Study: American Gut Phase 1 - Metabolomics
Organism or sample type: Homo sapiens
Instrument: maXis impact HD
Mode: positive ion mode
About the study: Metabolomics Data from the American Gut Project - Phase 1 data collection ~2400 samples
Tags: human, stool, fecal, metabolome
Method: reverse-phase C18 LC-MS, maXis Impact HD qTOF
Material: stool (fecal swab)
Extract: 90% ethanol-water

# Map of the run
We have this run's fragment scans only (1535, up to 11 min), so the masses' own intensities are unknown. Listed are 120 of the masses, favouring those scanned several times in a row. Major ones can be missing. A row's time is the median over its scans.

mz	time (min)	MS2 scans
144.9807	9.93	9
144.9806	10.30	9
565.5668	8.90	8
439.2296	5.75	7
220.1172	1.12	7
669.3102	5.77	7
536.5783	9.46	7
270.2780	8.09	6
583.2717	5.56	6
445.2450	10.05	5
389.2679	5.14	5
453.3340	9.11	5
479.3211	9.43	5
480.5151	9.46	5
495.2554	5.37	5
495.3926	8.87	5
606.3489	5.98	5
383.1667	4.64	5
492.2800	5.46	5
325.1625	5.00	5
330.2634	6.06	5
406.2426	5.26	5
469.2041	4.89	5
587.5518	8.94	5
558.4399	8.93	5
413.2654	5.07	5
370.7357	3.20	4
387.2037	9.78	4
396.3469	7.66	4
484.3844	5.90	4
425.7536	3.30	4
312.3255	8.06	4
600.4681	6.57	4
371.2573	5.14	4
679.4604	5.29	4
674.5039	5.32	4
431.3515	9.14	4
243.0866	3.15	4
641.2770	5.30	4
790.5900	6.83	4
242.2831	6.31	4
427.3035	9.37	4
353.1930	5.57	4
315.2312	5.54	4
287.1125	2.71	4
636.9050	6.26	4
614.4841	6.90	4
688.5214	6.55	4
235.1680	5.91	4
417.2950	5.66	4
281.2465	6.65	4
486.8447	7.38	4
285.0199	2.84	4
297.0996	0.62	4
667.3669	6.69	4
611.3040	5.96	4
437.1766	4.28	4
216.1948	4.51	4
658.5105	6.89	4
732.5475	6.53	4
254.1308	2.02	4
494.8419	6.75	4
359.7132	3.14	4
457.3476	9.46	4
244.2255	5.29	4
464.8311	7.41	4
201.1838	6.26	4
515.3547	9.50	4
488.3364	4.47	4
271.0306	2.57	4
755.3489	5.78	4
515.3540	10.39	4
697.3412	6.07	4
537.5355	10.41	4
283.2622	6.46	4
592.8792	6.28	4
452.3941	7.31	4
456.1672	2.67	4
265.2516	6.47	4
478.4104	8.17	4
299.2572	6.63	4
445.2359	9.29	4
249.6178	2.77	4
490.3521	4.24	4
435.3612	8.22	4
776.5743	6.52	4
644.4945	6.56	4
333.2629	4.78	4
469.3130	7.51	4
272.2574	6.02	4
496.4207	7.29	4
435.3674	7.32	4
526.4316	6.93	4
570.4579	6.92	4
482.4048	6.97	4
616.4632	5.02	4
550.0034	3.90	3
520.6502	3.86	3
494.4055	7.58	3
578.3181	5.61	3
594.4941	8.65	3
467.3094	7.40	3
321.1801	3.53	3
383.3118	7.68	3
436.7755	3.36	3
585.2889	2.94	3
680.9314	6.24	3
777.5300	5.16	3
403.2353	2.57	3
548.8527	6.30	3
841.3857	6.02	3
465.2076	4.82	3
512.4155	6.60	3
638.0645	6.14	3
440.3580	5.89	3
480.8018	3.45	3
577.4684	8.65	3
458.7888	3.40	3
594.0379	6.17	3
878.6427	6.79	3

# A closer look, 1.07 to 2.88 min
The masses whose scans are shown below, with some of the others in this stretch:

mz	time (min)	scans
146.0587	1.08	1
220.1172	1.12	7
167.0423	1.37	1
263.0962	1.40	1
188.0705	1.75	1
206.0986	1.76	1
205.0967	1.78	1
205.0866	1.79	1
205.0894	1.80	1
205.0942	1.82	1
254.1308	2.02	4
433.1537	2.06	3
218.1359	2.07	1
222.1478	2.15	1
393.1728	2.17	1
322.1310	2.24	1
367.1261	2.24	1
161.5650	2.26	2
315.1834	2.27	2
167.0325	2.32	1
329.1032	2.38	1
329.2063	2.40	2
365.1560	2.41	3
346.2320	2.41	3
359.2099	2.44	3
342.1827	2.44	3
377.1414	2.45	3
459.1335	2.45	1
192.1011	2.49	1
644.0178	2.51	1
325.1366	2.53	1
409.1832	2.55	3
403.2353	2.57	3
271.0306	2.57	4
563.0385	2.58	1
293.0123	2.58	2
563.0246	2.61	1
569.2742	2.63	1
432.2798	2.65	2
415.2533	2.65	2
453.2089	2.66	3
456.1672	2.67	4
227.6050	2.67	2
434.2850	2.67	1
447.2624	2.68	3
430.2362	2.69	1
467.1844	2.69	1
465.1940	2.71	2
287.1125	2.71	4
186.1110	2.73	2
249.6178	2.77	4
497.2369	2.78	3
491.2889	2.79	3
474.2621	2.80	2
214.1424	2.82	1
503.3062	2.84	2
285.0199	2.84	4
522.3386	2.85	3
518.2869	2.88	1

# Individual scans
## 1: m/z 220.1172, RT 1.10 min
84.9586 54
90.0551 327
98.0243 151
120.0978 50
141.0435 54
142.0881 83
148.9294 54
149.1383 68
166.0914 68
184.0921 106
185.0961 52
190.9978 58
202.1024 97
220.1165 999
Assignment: C9H18NO5+; most likely C9H17NO5 as [M+H]+. No structure assigned.

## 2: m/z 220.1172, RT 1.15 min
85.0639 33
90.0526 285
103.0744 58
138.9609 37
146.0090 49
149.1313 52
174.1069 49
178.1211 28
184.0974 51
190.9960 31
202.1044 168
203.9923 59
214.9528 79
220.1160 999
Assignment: The ion is C9H18NO5+. A better scan would help confirm this.

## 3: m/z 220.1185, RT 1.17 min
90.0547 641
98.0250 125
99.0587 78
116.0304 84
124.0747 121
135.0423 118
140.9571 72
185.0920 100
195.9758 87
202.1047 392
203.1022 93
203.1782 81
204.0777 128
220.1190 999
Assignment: [M+H]+ of C9H17NO5; a weak lead is pantothenic acid, CC(C)(CO)C(O)C(=O)NCCC(=O)O or something close to it.

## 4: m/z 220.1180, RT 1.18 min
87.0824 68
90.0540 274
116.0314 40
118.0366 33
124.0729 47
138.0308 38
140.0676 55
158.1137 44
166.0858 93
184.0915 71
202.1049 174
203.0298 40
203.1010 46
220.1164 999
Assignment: The ion is C9H18NO5+. A better scan would help confirm this.

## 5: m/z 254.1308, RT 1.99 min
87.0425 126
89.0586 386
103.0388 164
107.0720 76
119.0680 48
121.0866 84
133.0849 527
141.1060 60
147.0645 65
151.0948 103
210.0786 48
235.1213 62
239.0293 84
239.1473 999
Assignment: Formula: undetermined. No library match.

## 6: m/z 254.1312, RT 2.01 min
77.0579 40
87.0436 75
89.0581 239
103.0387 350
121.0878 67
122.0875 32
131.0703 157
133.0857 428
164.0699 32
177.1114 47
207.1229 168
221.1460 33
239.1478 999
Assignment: Formula: undetermined. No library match.

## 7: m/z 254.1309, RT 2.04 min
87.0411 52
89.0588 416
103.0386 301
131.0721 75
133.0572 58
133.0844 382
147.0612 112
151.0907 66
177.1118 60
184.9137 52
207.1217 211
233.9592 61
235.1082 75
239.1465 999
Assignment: Formula: undetermined. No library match.

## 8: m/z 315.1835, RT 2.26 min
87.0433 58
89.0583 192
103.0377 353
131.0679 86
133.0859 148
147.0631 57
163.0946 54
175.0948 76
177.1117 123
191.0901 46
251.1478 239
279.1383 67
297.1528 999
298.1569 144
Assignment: Likely magnesium adduct ion: MgC15H31O3S+. Confidence 0.50.

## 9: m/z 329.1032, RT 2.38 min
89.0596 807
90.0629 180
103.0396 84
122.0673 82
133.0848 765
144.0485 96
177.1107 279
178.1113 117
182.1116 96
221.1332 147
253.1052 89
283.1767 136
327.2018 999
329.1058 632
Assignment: Low-mass fragments fit 103.0396 C4H7O3+, 89.0596 C4H9O2+. Possible markers: 89.0596 (polyethylene glycol unit). Formula: undetermined. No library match.

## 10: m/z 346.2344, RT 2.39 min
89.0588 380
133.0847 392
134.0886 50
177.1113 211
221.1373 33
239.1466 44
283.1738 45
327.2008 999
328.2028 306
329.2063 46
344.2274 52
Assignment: Tentatively heptaethylene glycol, OCCOCCOCCOCCOCCOCCOCCO (C14H30O8, [M+NH4]+). What was isolated is the M+2 isotope of that ion. Confidence 0.58.

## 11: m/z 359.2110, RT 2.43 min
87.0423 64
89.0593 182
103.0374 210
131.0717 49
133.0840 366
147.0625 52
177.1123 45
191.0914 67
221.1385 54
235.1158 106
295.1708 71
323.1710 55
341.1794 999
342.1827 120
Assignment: Likely magnesium adduct ion: MgC17H35O4S+. Confidence 0.81.

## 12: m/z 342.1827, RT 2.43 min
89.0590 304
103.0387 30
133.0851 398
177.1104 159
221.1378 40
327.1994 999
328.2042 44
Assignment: Likely magnesium adduct ion: MgC18H28N3S+. Confidence 0.64.

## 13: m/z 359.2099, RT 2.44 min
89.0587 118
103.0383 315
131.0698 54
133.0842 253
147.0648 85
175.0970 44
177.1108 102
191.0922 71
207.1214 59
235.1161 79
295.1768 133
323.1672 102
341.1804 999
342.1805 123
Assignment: Likely magnesium adduct ion: MgC17H35O4S+. Confidence 0.81.

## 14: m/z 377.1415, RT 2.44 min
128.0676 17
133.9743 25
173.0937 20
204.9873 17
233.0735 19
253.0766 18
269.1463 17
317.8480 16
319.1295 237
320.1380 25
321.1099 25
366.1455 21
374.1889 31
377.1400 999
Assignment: Ion formula probably C14H26NaO10+. A better scan would help confirm this.

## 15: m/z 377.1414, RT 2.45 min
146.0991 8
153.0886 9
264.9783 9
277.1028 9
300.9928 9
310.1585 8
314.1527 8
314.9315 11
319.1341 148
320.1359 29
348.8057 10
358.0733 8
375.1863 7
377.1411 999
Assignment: Ion formula probably C14H26NaO10+. A better scan would help confirm this. Confidence 0.90.
Peak formulas, by exact mass:
  153.0886: C7H14NaO2+
  319.1341: C12H24NaO8+ loss of C2H2O2
  377.1411: C14H26NaO10+ (precursor)

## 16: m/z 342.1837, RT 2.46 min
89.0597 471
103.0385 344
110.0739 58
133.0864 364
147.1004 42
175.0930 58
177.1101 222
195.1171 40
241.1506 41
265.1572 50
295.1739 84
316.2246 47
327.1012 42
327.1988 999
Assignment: Likely magnesium adduct ion: MgC18H28N3S+. Confidence 0.64.

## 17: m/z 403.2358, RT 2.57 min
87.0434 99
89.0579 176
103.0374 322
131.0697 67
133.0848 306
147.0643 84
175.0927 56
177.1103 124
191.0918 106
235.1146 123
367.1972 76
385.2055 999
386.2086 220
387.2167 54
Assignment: Likely magnesium adduct ion: MgC14H36N4O6Na+. Confidence 0.73.

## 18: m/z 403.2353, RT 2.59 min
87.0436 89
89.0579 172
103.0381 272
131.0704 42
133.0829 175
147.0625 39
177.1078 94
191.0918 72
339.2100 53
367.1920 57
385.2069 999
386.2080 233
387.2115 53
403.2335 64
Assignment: Likely magnesium adduct ion: MgC14H36N4O6Na+. Confidence 0.73.

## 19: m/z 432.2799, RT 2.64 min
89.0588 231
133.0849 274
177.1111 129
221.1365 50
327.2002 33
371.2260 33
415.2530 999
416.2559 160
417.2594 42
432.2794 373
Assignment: Likely Nonaethylene glycol, OCCOCCOCCOCCOCCOCCOCCOCCOCCO (C18H38O10, [M+NH4]+). Confidence 0.87. Class: Organooxygen compounds.
Possible structures for C18H38O10 [M+NH4]+ (probability):
  Nonaethylene glycol, OCCOCCOCCOCCOCCOCCOCCOCCOCCO (0.87)
  other (0.13)
Peak formulas, by exact mass:
  89.0588: C4H9O2+
  133.0849: C6H13O3+
  415.2530: C18H39O10+ loss of NH3
  432.2794: C18H42NO10+ (precursor)

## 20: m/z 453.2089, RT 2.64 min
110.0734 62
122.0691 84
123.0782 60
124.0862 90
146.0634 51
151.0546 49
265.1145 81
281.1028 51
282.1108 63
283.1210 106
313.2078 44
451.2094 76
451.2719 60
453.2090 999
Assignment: Comes out with scan 19, and the two masses fit one molecule, C18H38O10, as [M+NH4]+ there and [M+K]+ here. Going by this scan only: Ion formula probably C24H31F2O6+. A better scan would help confirm this.

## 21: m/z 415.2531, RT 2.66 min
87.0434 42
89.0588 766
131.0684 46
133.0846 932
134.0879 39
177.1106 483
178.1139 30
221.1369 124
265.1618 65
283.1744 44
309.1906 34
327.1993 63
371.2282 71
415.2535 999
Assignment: Appears at about the same time as scan 19, and the two masses fit one molecule, C18H38O10, as [M+NH4]+ there and [M+H]+ here. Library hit: Nonaethylene glycol; C18H38O10; [M+H]+; O(CCOCCOCCO)CCOCCOCCOCCOCCOCCO. Belongs to Organic oxygen compounds > Organooxygen compounds.
Peak formulas, by exact mass:
  87.0434: C4H7O2+
  89.0588: C4H9O2+
  221.1369: C10H21O5+ loss of C8H18O5
  283.1744: C12H27O7+ loss of C6H12O3
  309.1906: C14H29O7+ loss of C4H10O3
  327.1993: C14H31O8+ loss of C4H8O2
  371.2282: C16H35O9+ loss of C2H4O
  415.2535: C18H39O10+ (precursor)

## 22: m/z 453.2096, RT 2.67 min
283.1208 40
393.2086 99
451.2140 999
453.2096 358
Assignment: Comes out with scan 19, and together they fit one molecule, C18H38O10, as [M+NH4]+ there and [M+K]+ here. That would make the ion C18H38KO10+.

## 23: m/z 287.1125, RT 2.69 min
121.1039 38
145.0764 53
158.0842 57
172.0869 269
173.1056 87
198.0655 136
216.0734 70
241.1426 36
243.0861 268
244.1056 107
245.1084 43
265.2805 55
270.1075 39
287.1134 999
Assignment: C14H15N4O3+; most likely C14H14N4O3 as [M+H]+. No structure assigned. A better scan would help confirm this. Confidence 0.76.
Possible structures for C14H14N4O3 [M+H]+ (probability):
  10-(2-hydroxyethyl)-7,8-dimethylbenzo[g]pteridine-2,4-dione, Cc1cc2nc3c(=O)[nH]c(=O)nc-3n(CCO)c2cc1C (0.39)
  10-(methoxymethyl)-7,8-dimethylbenzo[g]pteridine-2,4-dione, COCn1c2nc(=O)[nH]c(=O)c-2nc2cc(C)c(C)cc21 (0.04)
  other (0.57)
Peak formulas, by exact mass:
  145.0764: C9H9N2+ loss of C5H6N2O3
  158.0842: C10H10N2+•
  172.0869: C10H10N3+ loss of C4H5NO3
  198.0655: C11H8N3O+ loss of C3H7NO2
  243.0861: C12H11N4O2+ loss of C2H4O
  287.1134: C14H15N4O3+ (precursor)

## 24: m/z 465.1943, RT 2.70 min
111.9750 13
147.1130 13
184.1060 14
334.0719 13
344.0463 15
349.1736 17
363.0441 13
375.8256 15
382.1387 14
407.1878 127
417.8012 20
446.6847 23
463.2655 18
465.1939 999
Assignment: Ion formula probably C18H34NaO12+. A better scan would help confirm this.

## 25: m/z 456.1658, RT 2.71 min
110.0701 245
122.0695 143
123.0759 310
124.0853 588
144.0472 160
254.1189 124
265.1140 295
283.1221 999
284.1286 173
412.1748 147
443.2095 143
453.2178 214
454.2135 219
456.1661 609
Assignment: Precursor loses CO2 to 412.1748. Formula: undetermined. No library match.

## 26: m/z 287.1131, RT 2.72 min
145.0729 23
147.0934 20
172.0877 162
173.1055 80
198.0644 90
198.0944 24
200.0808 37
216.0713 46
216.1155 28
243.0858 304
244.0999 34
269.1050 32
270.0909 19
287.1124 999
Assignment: C14H15N4O3+; most likely C14H14N4O3 as [M+H]+. No structure assigned. A better scan would help confirm this. Confidence 0.76.
Possible structures for C14H14N4O3 [M+H]+ (probability):
  10-(2-hydroxyethyl)-7,8-dimethylbenzo[g]pteridine-2,4-dione, Cc1cc2nc3c(=O)[nH]c(=O)nc-3n(CCO)c2cc1C (0.39)
  10-(methoxymethyl)-7,8-dimethylbenzo[g]pteridine-2,4-dione, COCn1c2nc(=O)[nH]c(=O)c-2nc2cc(C)c(C)cc21 (0.04)
  other (0.57)
Peak formulas, by exact mass:
  172.0877: C12H12O+•
  200.0808: C11H10N3O+ loss of C3H5NO2
  243.0858: C12H11N4O2+ loss of C2H4O
  287.1124: C14H15N4O3+ (precursor)

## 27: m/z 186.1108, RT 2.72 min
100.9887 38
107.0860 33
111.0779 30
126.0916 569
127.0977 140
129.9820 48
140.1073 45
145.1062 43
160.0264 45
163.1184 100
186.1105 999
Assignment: Low-mass fragments fit 126.0916 C7H12NO+. Formula: undetermined. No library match.

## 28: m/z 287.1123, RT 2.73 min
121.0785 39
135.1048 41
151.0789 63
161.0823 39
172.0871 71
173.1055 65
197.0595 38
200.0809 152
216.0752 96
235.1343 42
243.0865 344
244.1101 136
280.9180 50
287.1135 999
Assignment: C14H15N4O3+; most likely C14H14N4O3 as [M+H]+. No structure assigned. A better scan would help confirm this. Confidence 0.76.
Possible structures for C14H14N4O3 [M+H]+ (probability):
  10-(2-hydroxyethyl)-7,8-dimethylbenzo[g]pteridine-2,4-dione, Cc1cc2nc3c(=O)[nH]c(=O)nc-3n(CCO)c2cc1C (0.39)
  10-(methoxymethyl)-7,8-dimethylbenzo[g]pteridine-2,4-dione, COCn1c2nc(=O)[nH]c(=O)c-2nc2cc(C)c(C)cc21 (0.04)
  other (0.57)
Peak formulas, by exact mass:
  161.0823: C8H9N4+ loss of C6H6O3
  172.0871: C10H10N3+ loss of C4H5NO3
  200.0809: C11H10N3O+ loss of C3H5NO2
  216.0752: C11H10N3O2+ loss of C3H5NO
  243.0865: C12H11N4O2+ loss of C2H4O
  287.1135: C14H15N4O3+ (precursor)

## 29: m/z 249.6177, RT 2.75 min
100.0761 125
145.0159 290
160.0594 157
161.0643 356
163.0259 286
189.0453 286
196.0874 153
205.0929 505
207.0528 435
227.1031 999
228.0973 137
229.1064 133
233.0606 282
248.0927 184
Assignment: Formula: undetermined. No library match.

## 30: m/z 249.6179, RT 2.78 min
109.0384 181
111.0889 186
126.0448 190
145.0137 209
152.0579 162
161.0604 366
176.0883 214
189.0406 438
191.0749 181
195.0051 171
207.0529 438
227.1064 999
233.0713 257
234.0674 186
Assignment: Formula: undetermined. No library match.

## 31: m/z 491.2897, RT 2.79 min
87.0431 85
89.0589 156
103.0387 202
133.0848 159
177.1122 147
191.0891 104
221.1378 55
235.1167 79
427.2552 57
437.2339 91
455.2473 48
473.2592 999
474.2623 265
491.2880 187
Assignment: Ion formula probably C28H44O5P+. This spectrum alone may not be enough to confirm it.

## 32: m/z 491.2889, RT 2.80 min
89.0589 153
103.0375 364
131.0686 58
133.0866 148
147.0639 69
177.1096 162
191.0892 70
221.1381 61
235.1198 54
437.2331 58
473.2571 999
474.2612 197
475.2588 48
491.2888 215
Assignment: Ion formula probably C28H44O5P+. This spectrum alone may not be enough to confirm it. Much of the strong signal is not assigned to this ion.

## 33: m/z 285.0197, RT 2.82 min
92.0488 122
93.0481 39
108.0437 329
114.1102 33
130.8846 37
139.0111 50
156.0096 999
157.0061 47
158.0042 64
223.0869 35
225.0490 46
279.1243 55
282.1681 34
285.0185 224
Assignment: [M+H]+ of C10H9ClN4O2S; a weak lead is Sulfaclozine, Nc1ccc(S(=O)(=O)Nc2cncc(Cl)n2)cc1 or something close to it. Confidence 0.60. Class: Benzene and substituted derivatives. A better scan would help confirm this.
Peak formulas, by exact mass:
  92.0488: C6H6N+ loss of C4H4ClN3O2S
  108.0437: C6H6NO+ loss of C4H4ClN3OS
  156.0096: C4H4N4OS+•
  157.0061: C5H5N2O2S+ loss of C5H5ClN2
  285.0185: C10H10ClN4O2S+ (precursor)

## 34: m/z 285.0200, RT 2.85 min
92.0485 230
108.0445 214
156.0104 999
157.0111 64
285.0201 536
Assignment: Likely Sulfachloropyridazine, Nc1ccc(S(=O)(=O)Nc2ccc(Cl)nn2)cc1 (C10H9ClN4O2S, [M+H]+). Confidence 0.90. Class: Benzene and substituted derivatives.
Possible structures for C10H9ClN4O2S [M+H]+ (probability):
  Sulfachloropyridazine, Nc1ccc(S(=O)(=O)Nc2ccc(Cl)nn2)cc1 (0.90)
  Sulfaclozine, Nc1ccc(S(=O)(=O)Nc2cncc(Cl)n2)cc1 (0.04)
  other (0.06)
Peak formulas, by exact mass:
  92.0485: C6H6N+ loss of C4H4ClN3O2S
  108.0445: C6H6NO+ loss of C4H4ClN3OS
  156.0104: C6H6NO2S+ loss of C4H4ClN3
  285.0201: C10H10ClN4O2S+ (precursor)

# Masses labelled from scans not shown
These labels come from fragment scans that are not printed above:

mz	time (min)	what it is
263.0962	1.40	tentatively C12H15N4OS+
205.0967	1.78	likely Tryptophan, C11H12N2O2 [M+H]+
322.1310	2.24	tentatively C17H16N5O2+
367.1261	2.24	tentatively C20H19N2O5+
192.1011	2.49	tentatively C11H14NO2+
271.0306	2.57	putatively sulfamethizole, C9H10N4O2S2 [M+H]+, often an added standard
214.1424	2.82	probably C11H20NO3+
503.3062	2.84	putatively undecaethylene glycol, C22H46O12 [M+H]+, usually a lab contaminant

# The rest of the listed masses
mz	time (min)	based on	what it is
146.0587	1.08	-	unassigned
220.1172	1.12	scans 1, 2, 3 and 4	tentatively pantothenic acid or an isomer, C9H17NO5 [M+H]+
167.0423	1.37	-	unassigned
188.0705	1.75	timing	probably [M+H-NH3]+ of the molecule that gives 205.0967 (likely Tryptophan)
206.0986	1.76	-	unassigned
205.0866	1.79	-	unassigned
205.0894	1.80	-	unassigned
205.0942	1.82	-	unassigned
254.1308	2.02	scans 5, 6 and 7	unassigned
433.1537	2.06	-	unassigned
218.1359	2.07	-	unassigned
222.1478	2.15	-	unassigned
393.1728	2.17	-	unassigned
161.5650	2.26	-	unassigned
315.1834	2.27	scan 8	probably a magnesium adduct ion, in a PEG-type series, so probably a contaminant
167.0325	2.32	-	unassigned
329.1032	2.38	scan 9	unassigned
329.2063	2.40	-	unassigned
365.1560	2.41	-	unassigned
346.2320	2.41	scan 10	perhaps an isotope peak of C14H34NO8+
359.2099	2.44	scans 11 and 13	probably a magnesium adduct ion, in a PEG-type series, so probably a contaminant
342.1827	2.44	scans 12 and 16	probably a magnesium adduct ion
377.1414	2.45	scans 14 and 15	tentatively C14H26NaO10+
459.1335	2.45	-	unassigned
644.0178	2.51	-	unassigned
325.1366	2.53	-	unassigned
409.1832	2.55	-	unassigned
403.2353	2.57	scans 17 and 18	probably a magnesium adduct ion, in a PEG-type series, so probably a contaminant
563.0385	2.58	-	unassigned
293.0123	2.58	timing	probably [M+Na]+ of the molecule that gives 271.0306 (putatively sulfamethizole), often an added standard
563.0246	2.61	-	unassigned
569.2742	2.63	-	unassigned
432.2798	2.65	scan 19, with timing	probably [M+NH4]+ of the molecule that gives 415.2533 (putatively Nonaethylene glycol), usually a lab contaminant
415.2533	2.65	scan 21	putatively Nonaethylene glycol, C18H38O10 [M+H]+, usually a lab contaminant
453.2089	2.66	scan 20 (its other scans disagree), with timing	tentatively C24H31F2O6+, though it may just be [M+K]+ of the molecule that gives 415.2533 (putatively Nonaethylene glycol), usually a lab contaminant
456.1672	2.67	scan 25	unassigned
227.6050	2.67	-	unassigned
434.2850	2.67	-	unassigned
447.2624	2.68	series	probably an ethoxylated polymer, in a series 44.026 Da apart in neutral mass
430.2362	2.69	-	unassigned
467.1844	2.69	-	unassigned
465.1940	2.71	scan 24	tentatively C18H34NaO12+
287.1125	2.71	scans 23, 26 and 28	probably C14H14N4O3 [M+H]+
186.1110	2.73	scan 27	unassigned
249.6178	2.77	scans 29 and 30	unassigned
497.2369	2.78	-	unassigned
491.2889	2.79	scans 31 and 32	tentatively C28H44O5P+, in a PEG-type series, so probably a contaminant
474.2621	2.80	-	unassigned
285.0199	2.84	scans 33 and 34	likely Sulfachloropyridazine, C10H9ClN4O2S [M+H]+, often an added standard
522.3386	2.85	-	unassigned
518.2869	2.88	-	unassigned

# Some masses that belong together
- At 1.78 min, 2 masses probably come from one molecule, likely Tryptophan (C11H12N2O2): 205.0967 [M+H]+ and 188.0705 [M+H-NH3]+.
- At 2.57 min, 2 masses probably come from one molecule, putatively sulfamethizole (C9H10N4O2S2), often an added standard: 271.0306 [M+H]+ and 293.0123 [M+Na]+.
- At 2.65 min, 2 masses probably come from one molecule, putatively Nonaethylene glycol (C18H38O10), usually a lab contaminant: 415.2533 [M+H]+ and 432.2798 [M+NH4]+.